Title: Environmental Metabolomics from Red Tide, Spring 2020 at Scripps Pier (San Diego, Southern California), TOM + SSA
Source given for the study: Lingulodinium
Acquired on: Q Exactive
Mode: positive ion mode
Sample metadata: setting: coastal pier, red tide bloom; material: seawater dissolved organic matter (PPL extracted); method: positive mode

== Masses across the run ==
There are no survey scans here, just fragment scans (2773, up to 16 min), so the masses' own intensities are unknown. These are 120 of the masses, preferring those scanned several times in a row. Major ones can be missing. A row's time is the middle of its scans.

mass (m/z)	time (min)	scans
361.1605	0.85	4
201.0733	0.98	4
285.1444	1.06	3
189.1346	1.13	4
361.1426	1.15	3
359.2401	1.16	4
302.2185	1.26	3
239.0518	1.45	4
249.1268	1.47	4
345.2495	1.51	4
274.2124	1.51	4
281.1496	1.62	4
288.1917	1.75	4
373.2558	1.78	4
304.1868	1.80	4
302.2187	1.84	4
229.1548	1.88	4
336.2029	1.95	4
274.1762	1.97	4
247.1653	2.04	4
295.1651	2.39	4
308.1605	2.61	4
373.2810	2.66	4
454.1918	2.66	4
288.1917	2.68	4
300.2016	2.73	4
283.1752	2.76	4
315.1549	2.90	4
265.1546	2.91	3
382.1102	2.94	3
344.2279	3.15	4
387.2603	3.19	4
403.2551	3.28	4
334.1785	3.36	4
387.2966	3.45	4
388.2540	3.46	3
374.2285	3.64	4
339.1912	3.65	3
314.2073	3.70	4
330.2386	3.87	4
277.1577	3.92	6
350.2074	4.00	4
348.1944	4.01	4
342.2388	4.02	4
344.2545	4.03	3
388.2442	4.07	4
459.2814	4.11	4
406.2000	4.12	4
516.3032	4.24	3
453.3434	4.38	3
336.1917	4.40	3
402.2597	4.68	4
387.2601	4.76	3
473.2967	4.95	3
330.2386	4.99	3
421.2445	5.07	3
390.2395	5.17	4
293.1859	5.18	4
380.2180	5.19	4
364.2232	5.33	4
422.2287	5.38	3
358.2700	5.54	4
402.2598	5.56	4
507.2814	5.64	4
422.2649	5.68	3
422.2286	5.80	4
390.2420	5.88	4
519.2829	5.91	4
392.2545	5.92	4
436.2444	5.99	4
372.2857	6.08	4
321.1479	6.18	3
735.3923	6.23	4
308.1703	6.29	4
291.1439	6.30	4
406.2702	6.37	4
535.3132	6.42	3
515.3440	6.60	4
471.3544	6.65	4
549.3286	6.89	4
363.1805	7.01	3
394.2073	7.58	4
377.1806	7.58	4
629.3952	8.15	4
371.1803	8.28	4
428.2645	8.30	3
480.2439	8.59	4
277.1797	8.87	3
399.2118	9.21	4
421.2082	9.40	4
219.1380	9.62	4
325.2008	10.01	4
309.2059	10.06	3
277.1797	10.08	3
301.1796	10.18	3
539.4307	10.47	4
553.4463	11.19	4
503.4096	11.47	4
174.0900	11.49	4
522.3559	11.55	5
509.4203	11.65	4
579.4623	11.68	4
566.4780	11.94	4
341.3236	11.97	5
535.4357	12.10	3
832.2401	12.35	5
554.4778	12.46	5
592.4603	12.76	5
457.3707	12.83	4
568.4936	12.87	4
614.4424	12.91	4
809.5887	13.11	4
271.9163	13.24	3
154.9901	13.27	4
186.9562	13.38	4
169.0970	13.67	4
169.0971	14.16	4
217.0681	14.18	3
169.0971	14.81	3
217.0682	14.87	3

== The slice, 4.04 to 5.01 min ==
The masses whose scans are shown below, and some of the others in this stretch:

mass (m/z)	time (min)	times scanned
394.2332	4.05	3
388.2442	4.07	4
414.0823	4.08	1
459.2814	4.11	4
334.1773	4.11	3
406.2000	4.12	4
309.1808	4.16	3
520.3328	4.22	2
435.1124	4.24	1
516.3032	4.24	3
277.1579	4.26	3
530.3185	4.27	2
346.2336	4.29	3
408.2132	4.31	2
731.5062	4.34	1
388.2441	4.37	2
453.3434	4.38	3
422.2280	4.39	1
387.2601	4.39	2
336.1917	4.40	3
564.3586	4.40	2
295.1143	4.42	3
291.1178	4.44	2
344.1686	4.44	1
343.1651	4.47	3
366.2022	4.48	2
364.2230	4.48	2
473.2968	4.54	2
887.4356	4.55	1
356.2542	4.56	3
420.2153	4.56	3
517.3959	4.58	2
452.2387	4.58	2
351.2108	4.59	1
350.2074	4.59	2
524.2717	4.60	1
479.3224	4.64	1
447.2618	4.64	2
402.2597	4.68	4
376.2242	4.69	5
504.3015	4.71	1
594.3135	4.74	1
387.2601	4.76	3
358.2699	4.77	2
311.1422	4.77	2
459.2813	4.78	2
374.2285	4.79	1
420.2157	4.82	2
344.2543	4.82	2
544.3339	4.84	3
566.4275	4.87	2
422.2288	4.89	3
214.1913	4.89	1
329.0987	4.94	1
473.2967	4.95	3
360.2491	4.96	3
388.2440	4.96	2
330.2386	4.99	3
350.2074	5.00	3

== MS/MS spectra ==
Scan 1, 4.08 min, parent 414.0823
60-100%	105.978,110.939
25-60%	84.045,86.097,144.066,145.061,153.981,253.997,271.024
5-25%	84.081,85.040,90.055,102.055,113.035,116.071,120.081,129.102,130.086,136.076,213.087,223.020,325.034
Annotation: Ion C13H24N3O6S3+, likely [M+H]+ of C13H23N3O6S3; structure open. Estimated probability 0.79.
Peaks: m/z 84.045 C4H6NO+ | m/z 84.081 C5H10N+ | m/z 85.040 C3H5N2O+ | m/z 86.097 C5H12N+ | m/z 90.055 C3H8NO2+ | m/z 102.055 C4H8NO2+ | m/z 105.978 C2H4NS2+ | m/z 113.035 C4H5N2O2+ | m/z 116.071 C5H10NO2+ | m/z 129.102 C6H13N2O+ | m/z 130.086 C6H12NO2+ | m/z 136.076 C8H10NO+ | m/z 144.066 C6H10NO3+ | m/z 145.061 C5H9N2O3+ | m/z 153.981 C2H4NO5S+ | m/z 213.087 C9H13N2O4+ | m/z 223.020 C6H11N2O3S2+ (C7H13NO3S lost) | m/z 253.997 C7H12NO3S3+ (C6H12N2O3 lost) | m/z 271.024 C7H15N2O3S3+ (C6H9NO3 lost) | m/z 325.034 C10H17N2O4S3+ (C3H7NO2 lost)
Candidates for C13H23N3O6S3 [M+H]+, with the chance of each: COC(=O)CNC(=O)C(CSSSC)NC(=O)CCC(N)C(=O)OC (in silico): 0.14 | something else: 0.86

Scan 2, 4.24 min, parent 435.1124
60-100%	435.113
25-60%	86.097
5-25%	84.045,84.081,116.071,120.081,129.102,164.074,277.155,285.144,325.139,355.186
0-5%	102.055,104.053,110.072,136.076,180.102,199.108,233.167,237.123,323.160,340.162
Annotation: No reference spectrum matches. No confident formula. Small ions: 136.076 C8H10NO+, 129.102 C6H13N2O+, 116.071 C5H10NO2+, 110.072 C5H8N3+, 102.055 C4H8NO2+, 86.097 C5H12N+, 84.081 C5H10N+, 84.045 C4H6NO+. Often a marker: 86.097 (leucine or isoleucine immonium), 84.081 (lysine or pipecolate immonium), 84.045 (glutamate or glutamine fragment); isomers are possible.

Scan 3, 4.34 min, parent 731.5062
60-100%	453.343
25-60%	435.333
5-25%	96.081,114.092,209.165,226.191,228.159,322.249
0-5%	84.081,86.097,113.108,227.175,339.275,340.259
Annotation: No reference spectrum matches. No confident formula. Small ions: 114.092 C6H12NO+, 96.081 C6H10N+.

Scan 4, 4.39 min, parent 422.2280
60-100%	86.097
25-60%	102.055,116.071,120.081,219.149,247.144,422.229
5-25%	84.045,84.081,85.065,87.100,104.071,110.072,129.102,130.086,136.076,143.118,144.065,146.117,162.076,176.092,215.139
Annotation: Best ion formula, uncertain: C21H32N3O6+. Estimated probability 0.50.
Peaks: m/z 84.045 C4H6NO+ | m/z 84.081 C5H10N+ | m/z 85.065 C5H9O+ | m/z 86.097 C5H12N+ | m/z 102.055 C4H8NO2+ | m/z 104.071 C4H10NO2+ | m/z 110.072 C5H8N3+ | m/z 116.071 C5H10NO2+ | m/z 129.102 C6H13N2O+ | m/z 130.086 C6H12NO2+ | m/z 136.076 C8H10NO+ | m/z 143.118 C7H15N2O+ | m/z 144.065 C6H10NO3+ | m/z 146.117 C7H16NO2+ | m/z 162.076 C6H12NO4+ | m/z 176.092 C7H14NO4+ | m/z 215.139 C10H19N2O3+ | m/z 219.149 C13H19N2O+ | m/z 247.144 C14H19N2O2+ (C7H13NO4 lost) | m/z 422.229 precursor

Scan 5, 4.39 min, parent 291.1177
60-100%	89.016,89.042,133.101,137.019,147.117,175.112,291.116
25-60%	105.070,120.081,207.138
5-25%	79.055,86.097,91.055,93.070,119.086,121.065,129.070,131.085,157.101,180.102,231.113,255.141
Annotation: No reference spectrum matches. No confident formula. Small ions: 157.101 C12H13+, 147.117 C11H15+, 133.101 C10H13+, 131.085 C10H11+, 129.070 C10H9+, 121.065 C8H9O+, 119.086 C9H11+, 105.070 C8H9+, 93.070 C7H9+, 91.055 C7H7+, 86.097 C5H12N+, 79.055 C6H7+. Often a marker: 91.055 (benzyl or tropylium), 86.097 (leucine or isoleucine immonium); isomers are possible.

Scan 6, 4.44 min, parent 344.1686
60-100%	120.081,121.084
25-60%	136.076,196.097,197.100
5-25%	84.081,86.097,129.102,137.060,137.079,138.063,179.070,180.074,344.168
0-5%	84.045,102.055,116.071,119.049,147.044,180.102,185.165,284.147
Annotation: Ion C19H23N2O4+, likely [M+H]+ of C19H22N2O4; structure open. The selected precursor is its M+1 isotope peak. Estimated probability 0.87.

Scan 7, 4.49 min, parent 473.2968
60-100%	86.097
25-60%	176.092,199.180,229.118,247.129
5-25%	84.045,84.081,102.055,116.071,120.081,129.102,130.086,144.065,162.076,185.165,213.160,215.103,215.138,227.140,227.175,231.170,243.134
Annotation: Ion C22H41N4O7+, likely [M+H]+ of C22H40N4O7; structure open. Estimated probability 0.89.
Peaks: m/z 84.045 C4H6NO+ | m/z 84.081 C5H10N+ | m/z 86.097 C5H12N+ | m/z 102.055 C4H8NO2+ | m/z 116.071 C5H10NO2+ | m/z 129.102 C6H13N2O+ | m/z 130.086 C6H12NO2+ | m/z 144.065 C6H10NO3+ | m/z 162.076 C6H12NO4+ | m/z 176.092 C7H14NO4+ | m/z 185.165 C10H21N2O+ | m/z 199.180 C11H23N2O+ | m/z 213.160 C11H21N2O2+ | m/z 215.103 C9H15N2O4+ | m/z 215.138 C10H19N2O3+ | m/z 227.140 C11H19N2O3+ | m/z 227.175 C12H23N2O2+ | m/z 229.118 C10H17N2O4+ | m/z 231.170 C11H23N2O3+ | m/z 243.134 C11H19N2O4+ | m/z 247.129 C10H19N2O5+

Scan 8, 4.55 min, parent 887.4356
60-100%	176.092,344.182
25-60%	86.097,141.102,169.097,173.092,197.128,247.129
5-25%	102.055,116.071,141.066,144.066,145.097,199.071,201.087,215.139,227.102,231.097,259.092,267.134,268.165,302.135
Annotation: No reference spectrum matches. No confident formula. Small ions: 173.092 C7H13N2O3+, 169.097 C8H13N2O2+, 145.097 C6H13N2O2+, 144.066 C6H10NO3+, 141.102 C7H13N2O+, 141.066 C6H9N2O2+, 116.071 C5H10NO2+, 102.055 C4H8NO2+, 86.097 C5H12N+. Often a marker: 86.097 (leucine or isoleucine immonium); isomers are possible.

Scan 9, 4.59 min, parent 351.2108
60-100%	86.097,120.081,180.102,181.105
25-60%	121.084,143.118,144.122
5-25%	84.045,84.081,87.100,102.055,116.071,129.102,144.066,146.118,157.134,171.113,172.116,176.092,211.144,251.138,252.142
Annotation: Best ion formula, uncertain: C18H28N3O4+. The selected precursor is its M+1 isotope peak. Estimated probability 0.71.

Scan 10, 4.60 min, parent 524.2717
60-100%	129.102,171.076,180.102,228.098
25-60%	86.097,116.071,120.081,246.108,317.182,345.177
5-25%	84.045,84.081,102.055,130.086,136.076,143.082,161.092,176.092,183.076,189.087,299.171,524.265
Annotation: Best ion formula, uncertain: C24H38N5O8+. Estimated probability 0.58.
Peaks: m/z 84.045 C4H6NO+ | m/z 84.081 C5H10N+ | m/z 86.097 C5H12N+ | m/z 102.055 C4H8NO2+ | m/z 116.071 C5H10NO2+ | m/z 129.102 C6H13N2O+ | m/z 130.086 C6H12NO2+ | m/z 136.076 C8H10NO+ | m/z 143.082 C6H11N2O2+ | m/z 161.092 C6H13N2O3+ | m/z 171.076 C7H11N2O3+ | m/z 176.092 C7H14NO4+ | m/z 180.102 C10H14NO2+ | m/z 183.076 C8H11N2O3+ | m/z 189.087 C7H13N2O4+ | m/z 228.098 C9H14N3O4+ | m/z 246.108 C9H16N3O5+ | m/z 317.182 C13H25N4O5+ | m/z 345.177 C14H25N4O6+ (C10H13NO2 lost)

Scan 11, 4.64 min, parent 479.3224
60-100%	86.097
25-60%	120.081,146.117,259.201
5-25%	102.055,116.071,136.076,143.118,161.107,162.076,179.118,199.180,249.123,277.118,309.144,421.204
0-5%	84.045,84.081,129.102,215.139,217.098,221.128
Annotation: Best ion formula, uncertain: C25H43N4O5+. Estimated probability 0.63.
Peaks: m/z 84.045 C4H6NO+ | m/z 84.081 C5H10N+ | m/z 86.097 C5H12N+ | m/z 102.055 C4H8NO2+ | m/z 116.071 C5H10NO2+ | m/z 129.102 C6H13N2O+ | m/z 136.076 C8H10NO+ | m/z 143.118 C7H15N2O+ | m/z 146.117 C7H16NO2+ | m/z 161.107 C10H13N2+ | m/z 162.076 C6H12NO4+ | m/z 179.118 C10H15N2O+ | m/z 199.180 C11H23N2O+ | m/z 217.098 C12H13N2O2+ | m/z 249.123 C13H17N2O3+ | m/z 259.201 C13H27N2O3+ | m/z 277.118 C14H17N2O4+ | m/z 309.144 C15H21N2O5+ (C10H22N2 lost)

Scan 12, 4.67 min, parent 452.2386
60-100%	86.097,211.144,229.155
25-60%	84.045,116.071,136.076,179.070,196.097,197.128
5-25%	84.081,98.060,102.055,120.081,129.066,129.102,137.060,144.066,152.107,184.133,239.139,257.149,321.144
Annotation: Ion C22H34N3O7+, likely [M+H]+ of C22H33N3O7; structure open. Estimated probability 0.98.
Peaks: m/z 84.045 C4H6NO+ | m/z 84.081 C5H10N+ | m/z 86.097 C5H12N+ | m/z 98.060 C5H8NO+ | m/z 102.055 C4H8NO2+ | m/z 116.071 C5H10NO2+ | m/z 129.066 C5H9N2O2+ | m/z 129.102 C6H13N2O+ | m/z 136.076 C8H10NO+ | m/z 137.060 C8H9O2+ | m/z 144.066 C6H10NO3+ | m/z 152.107 C9H14NO+ | m/z 179.070 C10H11O3+ | m/z 184.133 C10H18NO2+ | m/z 196.097 C10H14NO3+ | m/z 197.128 C10H17N2O2+ | m/z 211.144 C11H19N2O2+ | m/z 229.155 C11H21N2O3+ | m/z 239.139 C12H19N2O3+ | m/z 257.149 C12H21N2O4+ (C10H13NO3 lost) | m/z 321.144 C16H21N2O5+ (C6H13NO2 lost)

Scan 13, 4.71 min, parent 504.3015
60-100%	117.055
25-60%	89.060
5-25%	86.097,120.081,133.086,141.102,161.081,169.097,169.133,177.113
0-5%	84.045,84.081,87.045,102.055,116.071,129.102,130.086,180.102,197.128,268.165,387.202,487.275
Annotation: Composition C21H46NO12+; not identified further. Estimated probability 1.00. Class: Carboxylic acids and derivatives.
Peaks: m/z 89.060 C4H9O2+ | m/z 117.055 C5H9O3+ | m/z 133.086 C6H13O3+ | m/z 161.081 C7H13O4+ | m/z 177.113 C8H17O4+

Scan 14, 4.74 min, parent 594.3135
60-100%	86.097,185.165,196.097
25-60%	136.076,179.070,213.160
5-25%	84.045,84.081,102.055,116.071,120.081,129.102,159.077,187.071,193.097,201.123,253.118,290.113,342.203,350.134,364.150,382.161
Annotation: Ion C28H44N5O9+, likely [M+H]+ of C28H43N5O9; structure open. Estimated probability 0.85.
Peaks: m/z 84.045 C4H6NO+ | m/z 84.081 C5H10N+ | m/z 86.097 C5H12N+ | m/z 102.055 C4H8NO2+ | m/z 116.071 C5H10NO2+ | m/z 129.102 C6H13N2O+ | m/z 136.076 C8H10NO+ | m/z 159.077 C6H11N2O3+ | m/z 179.070 C10H11O3+ | m/z 185.165 C10H21N2O+ | m/z 187.071 C7H11N2O4+ | m/z 193.097 C10H13N2O2+ | m/z 196.097 C10H14NO3+ | m/z 201.123 C9H17N2O3+ | m/z 213.160 C11H21N2O2+ | m/z 253.118 C12H17N2O4+ | m/z 290.113 C14H16N3O4+ | m/z 342.203 C16H28N3O5+ | m/z 350.134 C16H20N3O6+ | m/z 364.150 C17H22N3O6+ | m/z 382.161 C17H24N3O7+

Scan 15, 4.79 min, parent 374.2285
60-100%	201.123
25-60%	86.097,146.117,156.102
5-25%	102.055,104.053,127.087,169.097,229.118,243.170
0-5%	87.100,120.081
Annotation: Ion C17H32N3O6+, likely [M+H]+ of C17H31N3O6; structure open. Estimated probability 1.00. Class: Polypeptides.
Peaks: m/z 86.097 C5H12N+ | m/z 102.055 C4H8NO2+ | m/z 127.087 C6H11N2O+ | m/z 146.117 C7H16NO2+ | m/z 156.102 C8H14NO2+ | m/z 169.097 C8H13N2O2+ | m/z 201.123 C9H17N2O3+ (C8H15NO3 lost) | m/z 229.118 C10H17N2O4+ (C7H15NO2 lost) | m/z 243.170 C12H23N2O3+ (C5H9NO3 lost)

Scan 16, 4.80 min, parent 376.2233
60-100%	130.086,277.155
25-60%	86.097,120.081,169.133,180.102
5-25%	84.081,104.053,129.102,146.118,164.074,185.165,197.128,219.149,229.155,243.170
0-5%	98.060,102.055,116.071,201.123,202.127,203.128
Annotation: Ion C20H30N3O4+, likely [M+H]+ of C20H29N3O4; structure open. Estimated probability 0.97.
Peaks: m/z 84.081 C5H10N+ | m/z 86.097 C5H12N+ | m/z 98.060 C5H8NO+ | m/z 102.055 C4H8NO2+ | m/z 116.071 C5H10NO2+ | m/z 129.102 C6H13N2O+ | m/z 130.086 C6H12NO2+ | m/z 146.118 C7H16NO2+ | m/z 169.133 C9H17N2O+ | m/z 180.102 C10H14NO2+ (C10H16N2O2 lost) | m/z 185.165 C10H21N2O+ (C10H9NO3 lost) | m/z 197.128 C10H17N2O2+ (C10H13NO2 lost) | m/z 201.123 C9H17N2O3+ (C11H13NO lost) | m/z 203.128 C10H19O4+ (C10H11N3 lost) | m/z 219.149 C13H19N2O+ (C7H11NO3 lost) | m/z 229.155 C11H21N2O3+ (C9H9NO lost) | m/z 243.170 C12H23N2O3+ (C8H7NO lost) | m/z 277.155 C15H21N2O3+ (C5H9NO lost)
Candidates for C20H29N3O4 [M+H]+, with the chance of each: COC(=O)C(Cc1ccccc1)NC(=O)C(NC(=O)C1CCCN1)C(C)C (in silico): 0.08 | COC(=O)C(Cc1ccccc1)NC(=O)C1CCCN1C(=O)C(N)C(C)C (in silico): 0.04 | something else: 0.88

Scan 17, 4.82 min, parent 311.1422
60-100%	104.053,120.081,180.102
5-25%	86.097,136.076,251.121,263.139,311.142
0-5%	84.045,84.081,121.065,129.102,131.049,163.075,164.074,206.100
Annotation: Ion C15H23N2O3S+, likely [M+H]+ of C15H22N2O3S; structure open. Estimated probability 0.98. Class: Carboxylic acids and derivatives.
Peaks: m/z 86.097 C5H12N+ | m/z 104.053 C4H10NS+ | m/z 136.076 C8H10NO+ (C7H13NO2S lost) | m/z 164.074 C6H14NO2S+ (C9H9NO lost) | m/z 180.102 C10H14NO2+ (C5H9NOS lost) | m/z 251.121 C13H19N2OS+ (C2H4O2 lost) | m/z 263.139 C14H19N2O3+ (CH4S lost) | m/z 311.142 precursor
Candidates for C15H22N2O3S [M+H]+, with the chance of each: COC(=O)C(Cc1ccccc1)NC(=O)C(N)CCSC (in silico): 0.22 | something else: 0.78

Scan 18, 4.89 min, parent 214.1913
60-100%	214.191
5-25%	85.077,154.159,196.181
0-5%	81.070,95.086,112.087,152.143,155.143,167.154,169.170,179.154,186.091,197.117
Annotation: Ion C11H24N3O+, likely [M+H]+ of C11H23N3O; structure open. Estimated probability 0.87.
Peaks: m/z 81.070 C6H9+ (C5H15N3O lost) | m/z 85.077 C4H9N2+ (C7H15NO lost) | m/z 95.086 C7H11+ (C4H13N3O lost) | m/z 112.087 C5H10N3+ (C6H14O lost) | m/z 152.143 C10H18N+ (CH6N2O lost) | m/z 154.159 C10H20N+ (CH4N2O lost) | m/z 155.143 C10H19O+ (CH5N3 lost) | m/z 167.154 C10H19N2+ (CH5NO lost) | m/z 169.170 C10H21N2+ (CH3NO lost) | m/z 179.154 C11H19N2+ (H2O + NH3 lost) | m/z 196.181 C11H22N3+ (H2O lost) | m/z 214.191 precursor

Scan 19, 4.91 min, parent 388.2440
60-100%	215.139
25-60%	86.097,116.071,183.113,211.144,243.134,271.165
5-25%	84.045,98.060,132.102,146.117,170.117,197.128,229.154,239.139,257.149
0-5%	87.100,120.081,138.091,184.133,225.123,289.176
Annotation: Ion C18H34N3O6+, likely [M+H]+ of C18H33N3O6; structure open. Estimated probability 1.00.
Peaks: m/z 84.045 C4H6NO+ | m/z 86.097 C5H12N+ | m/z 98.060 C5H8NO+ | m/z 116.071 C5H10NO2+ | m/z 132.102 C6H14NO2+ | m/z 138.091 C8H12NO+ | m/z 146.117 C7H16NO2+ | m/z 170.117 C9H16NO2+ | m/z 183.113 C9H15N2O2+ | m/z 197.128 C10H17N2O2+ (C8H17NO4 lost) | m/z 211.144 C11H19N2O2+ (C7H15NO4 lost) | m/z 215.139 C10H19N2O3+ (C8H15NO3 lost) | m/z 229.154 C11H21N2O3+ (C7H13NO3 lost) | m/z 239.139 C12H19N2O3+ (C6H15NO3 lost) | m/z 243.134 C11H19N2O4+ (C7H15NO2 lost) | m/z 257.149 C12H21N2O4+ (C6H13NO2 lost) | m/z 271.165 C13H23N2O4+ (C5H11NO2 lost)

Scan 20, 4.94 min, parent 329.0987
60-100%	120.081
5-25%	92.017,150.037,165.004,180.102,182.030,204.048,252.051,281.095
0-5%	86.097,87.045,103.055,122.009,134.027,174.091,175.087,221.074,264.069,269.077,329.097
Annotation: Ion C14H21N2O3S2+, likely [M+H]+ of C14H20N2O3S2; structure open. Estimated probability 0.99. Class: Carboxylic acids and derivatives.
Peaks: m/z 86.097 C5H12N+ | m/z 87.045 C4H7O2+ | m/z 92.017 C2H6NOS+ | m/z 122.009 C3H8NS2+ | m/z 150.037 C8H8NS+ (C6H13NO3S lost) | m/z 165.004 C5H9O2S2+ (C9H12N2O lost) | m/z 175.087 C10H11N2O+ (C4H10O2S2 lost) | m/z 180.102 C10H14NO2+ (C4H7NOS2 lost) | m/z 182.030 C5H12NO2S2+ (C9H9NO lost) | m/z 204.048 C11H10NOS+ | m/z 252.051 C12H14NOS2+ (C2H7NO2 lost) | m/z 281.095 C13H17N2O3S+ (CH4S lost) | m/z 329.097 precursor
Candidates for C14H20N2O3S2 [M+H]+, with the chance of each: COC(=O)C(Cc1ccccc1)NC(=O)C(N)CSSC (in silico): 0.16 | something else: 0.84

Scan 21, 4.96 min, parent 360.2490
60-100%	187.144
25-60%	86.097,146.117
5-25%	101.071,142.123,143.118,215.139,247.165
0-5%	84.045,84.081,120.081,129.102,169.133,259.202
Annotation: Ion C17H34N3O5+, likely [M+H]+ of C17H33N3O5; structure open. Estimated probability 1.00.
Peaks: m/z 84.045 C4H6NO+ | m/z 86.097 C5H12N+ | m/z 101.071 C4H9N2O+ | m/z 142.123 C8H16NO+ | m/z 143.118 C7H15N2O+ | m/z 146.117 C7H16NO2+ | m/z 187.144 C9H19N2O2+ (C8H15NO3 lost) | m/z 215.139 C10H19N2O3+ (C7H15NO2 lost) | m/z 247.165 C11H23N2O4+ (C6H11NO lost)

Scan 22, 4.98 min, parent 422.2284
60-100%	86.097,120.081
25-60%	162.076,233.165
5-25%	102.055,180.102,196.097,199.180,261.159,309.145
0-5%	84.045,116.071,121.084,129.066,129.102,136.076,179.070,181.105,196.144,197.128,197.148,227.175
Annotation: Ion C21H32N3O6+, likely [M+H]+ of C21H31N3O6; structure open. Estimated probability 0.99.
Peaks: m/z 86.097 C5H12N+ | m/z 102.055 C4H8NO2+ | m/z 162.076 C6H12NO4+ | m/z 180.102 C10H14NO2+ | m/z 196.097 C10H14NO3+ | m/z 196.144 C10H18N3O+ | m/z 199.180 C11H23N2O+ | m/z 233.165 C14H21N2O+ (C7H11NO5 lost) | m/z 261.159 C15H21N2O2+ (C6H11NO4 lost) | m/z 309.145 C15H21N2O5+ (C6H11NO lost)

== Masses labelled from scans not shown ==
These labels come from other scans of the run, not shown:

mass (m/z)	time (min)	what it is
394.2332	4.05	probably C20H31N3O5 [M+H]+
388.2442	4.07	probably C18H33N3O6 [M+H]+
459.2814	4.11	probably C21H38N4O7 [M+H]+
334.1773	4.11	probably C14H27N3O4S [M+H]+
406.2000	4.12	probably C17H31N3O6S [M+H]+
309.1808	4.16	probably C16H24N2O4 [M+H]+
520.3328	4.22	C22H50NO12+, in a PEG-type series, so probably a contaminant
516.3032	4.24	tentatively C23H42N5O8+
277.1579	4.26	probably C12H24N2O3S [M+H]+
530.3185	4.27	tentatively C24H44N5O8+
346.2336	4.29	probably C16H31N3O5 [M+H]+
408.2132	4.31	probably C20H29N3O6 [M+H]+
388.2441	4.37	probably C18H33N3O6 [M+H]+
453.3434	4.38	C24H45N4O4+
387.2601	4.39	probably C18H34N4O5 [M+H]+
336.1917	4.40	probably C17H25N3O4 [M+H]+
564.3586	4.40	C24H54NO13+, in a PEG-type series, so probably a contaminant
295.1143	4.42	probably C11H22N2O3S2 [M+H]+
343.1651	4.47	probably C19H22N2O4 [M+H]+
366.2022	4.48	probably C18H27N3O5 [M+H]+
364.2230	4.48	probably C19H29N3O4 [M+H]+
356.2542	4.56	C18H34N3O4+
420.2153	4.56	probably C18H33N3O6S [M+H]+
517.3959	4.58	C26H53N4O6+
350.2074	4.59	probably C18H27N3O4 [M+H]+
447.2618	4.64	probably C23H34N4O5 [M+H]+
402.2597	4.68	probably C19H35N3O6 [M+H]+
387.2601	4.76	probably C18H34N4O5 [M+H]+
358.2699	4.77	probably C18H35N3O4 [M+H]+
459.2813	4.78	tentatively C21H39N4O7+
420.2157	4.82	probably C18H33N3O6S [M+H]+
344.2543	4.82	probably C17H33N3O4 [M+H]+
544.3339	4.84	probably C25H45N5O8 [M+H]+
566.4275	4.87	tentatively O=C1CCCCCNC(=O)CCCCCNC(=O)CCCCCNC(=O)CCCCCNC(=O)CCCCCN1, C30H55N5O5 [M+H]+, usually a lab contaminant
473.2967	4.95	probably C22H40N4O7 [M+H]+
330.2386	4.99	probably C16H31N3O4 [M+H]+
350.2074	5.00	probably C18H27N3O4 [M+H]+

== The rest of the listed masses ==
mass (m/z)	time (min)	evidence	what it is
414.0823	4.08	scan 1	probably C13H23N3O6S3 [M+H]+
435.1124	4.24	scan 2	unknown
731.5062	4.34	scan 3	unknown
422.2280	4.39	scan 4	tentatively C21H32N3O6+
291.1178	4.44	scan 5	unknown
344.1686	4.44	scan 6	perhaps an isotope peak of C19H23N2O4+
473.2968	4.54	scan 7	probably C22H40N4O7 [M+H]+
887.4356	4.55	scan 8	unknown
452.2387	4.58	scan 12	probably C22H33N3O7 [M+H]+
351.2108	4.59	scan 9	perhaps an isotope peak of C18H28N3O4+
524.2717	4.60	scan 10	tentatively C24H38N5O8+
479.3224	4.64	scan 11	tentatively C25H43N4O5+
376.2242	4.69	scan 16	probably C20H29N3O4 [M+H]+
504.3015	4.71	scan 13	C21H46NO12+
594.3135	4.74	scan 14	probably C28H43N5O9 [M+H]+
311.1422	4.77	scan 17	probably C15H22N2O3S [M+H]+
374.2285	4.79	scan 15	probably C17H31N3O6 [M+H]+
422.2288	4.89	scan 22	probably C21H31N3O6 [M+H]+
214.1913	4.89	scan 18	probably C11H23N3O [M+H]+
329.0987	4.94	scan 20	probably C14H20N2O3S2 [M+H]+
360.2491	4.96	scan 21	probably C17H33N3O5 [M+H]+
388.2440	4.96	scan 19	probably C18H33N3O6 [M+H]+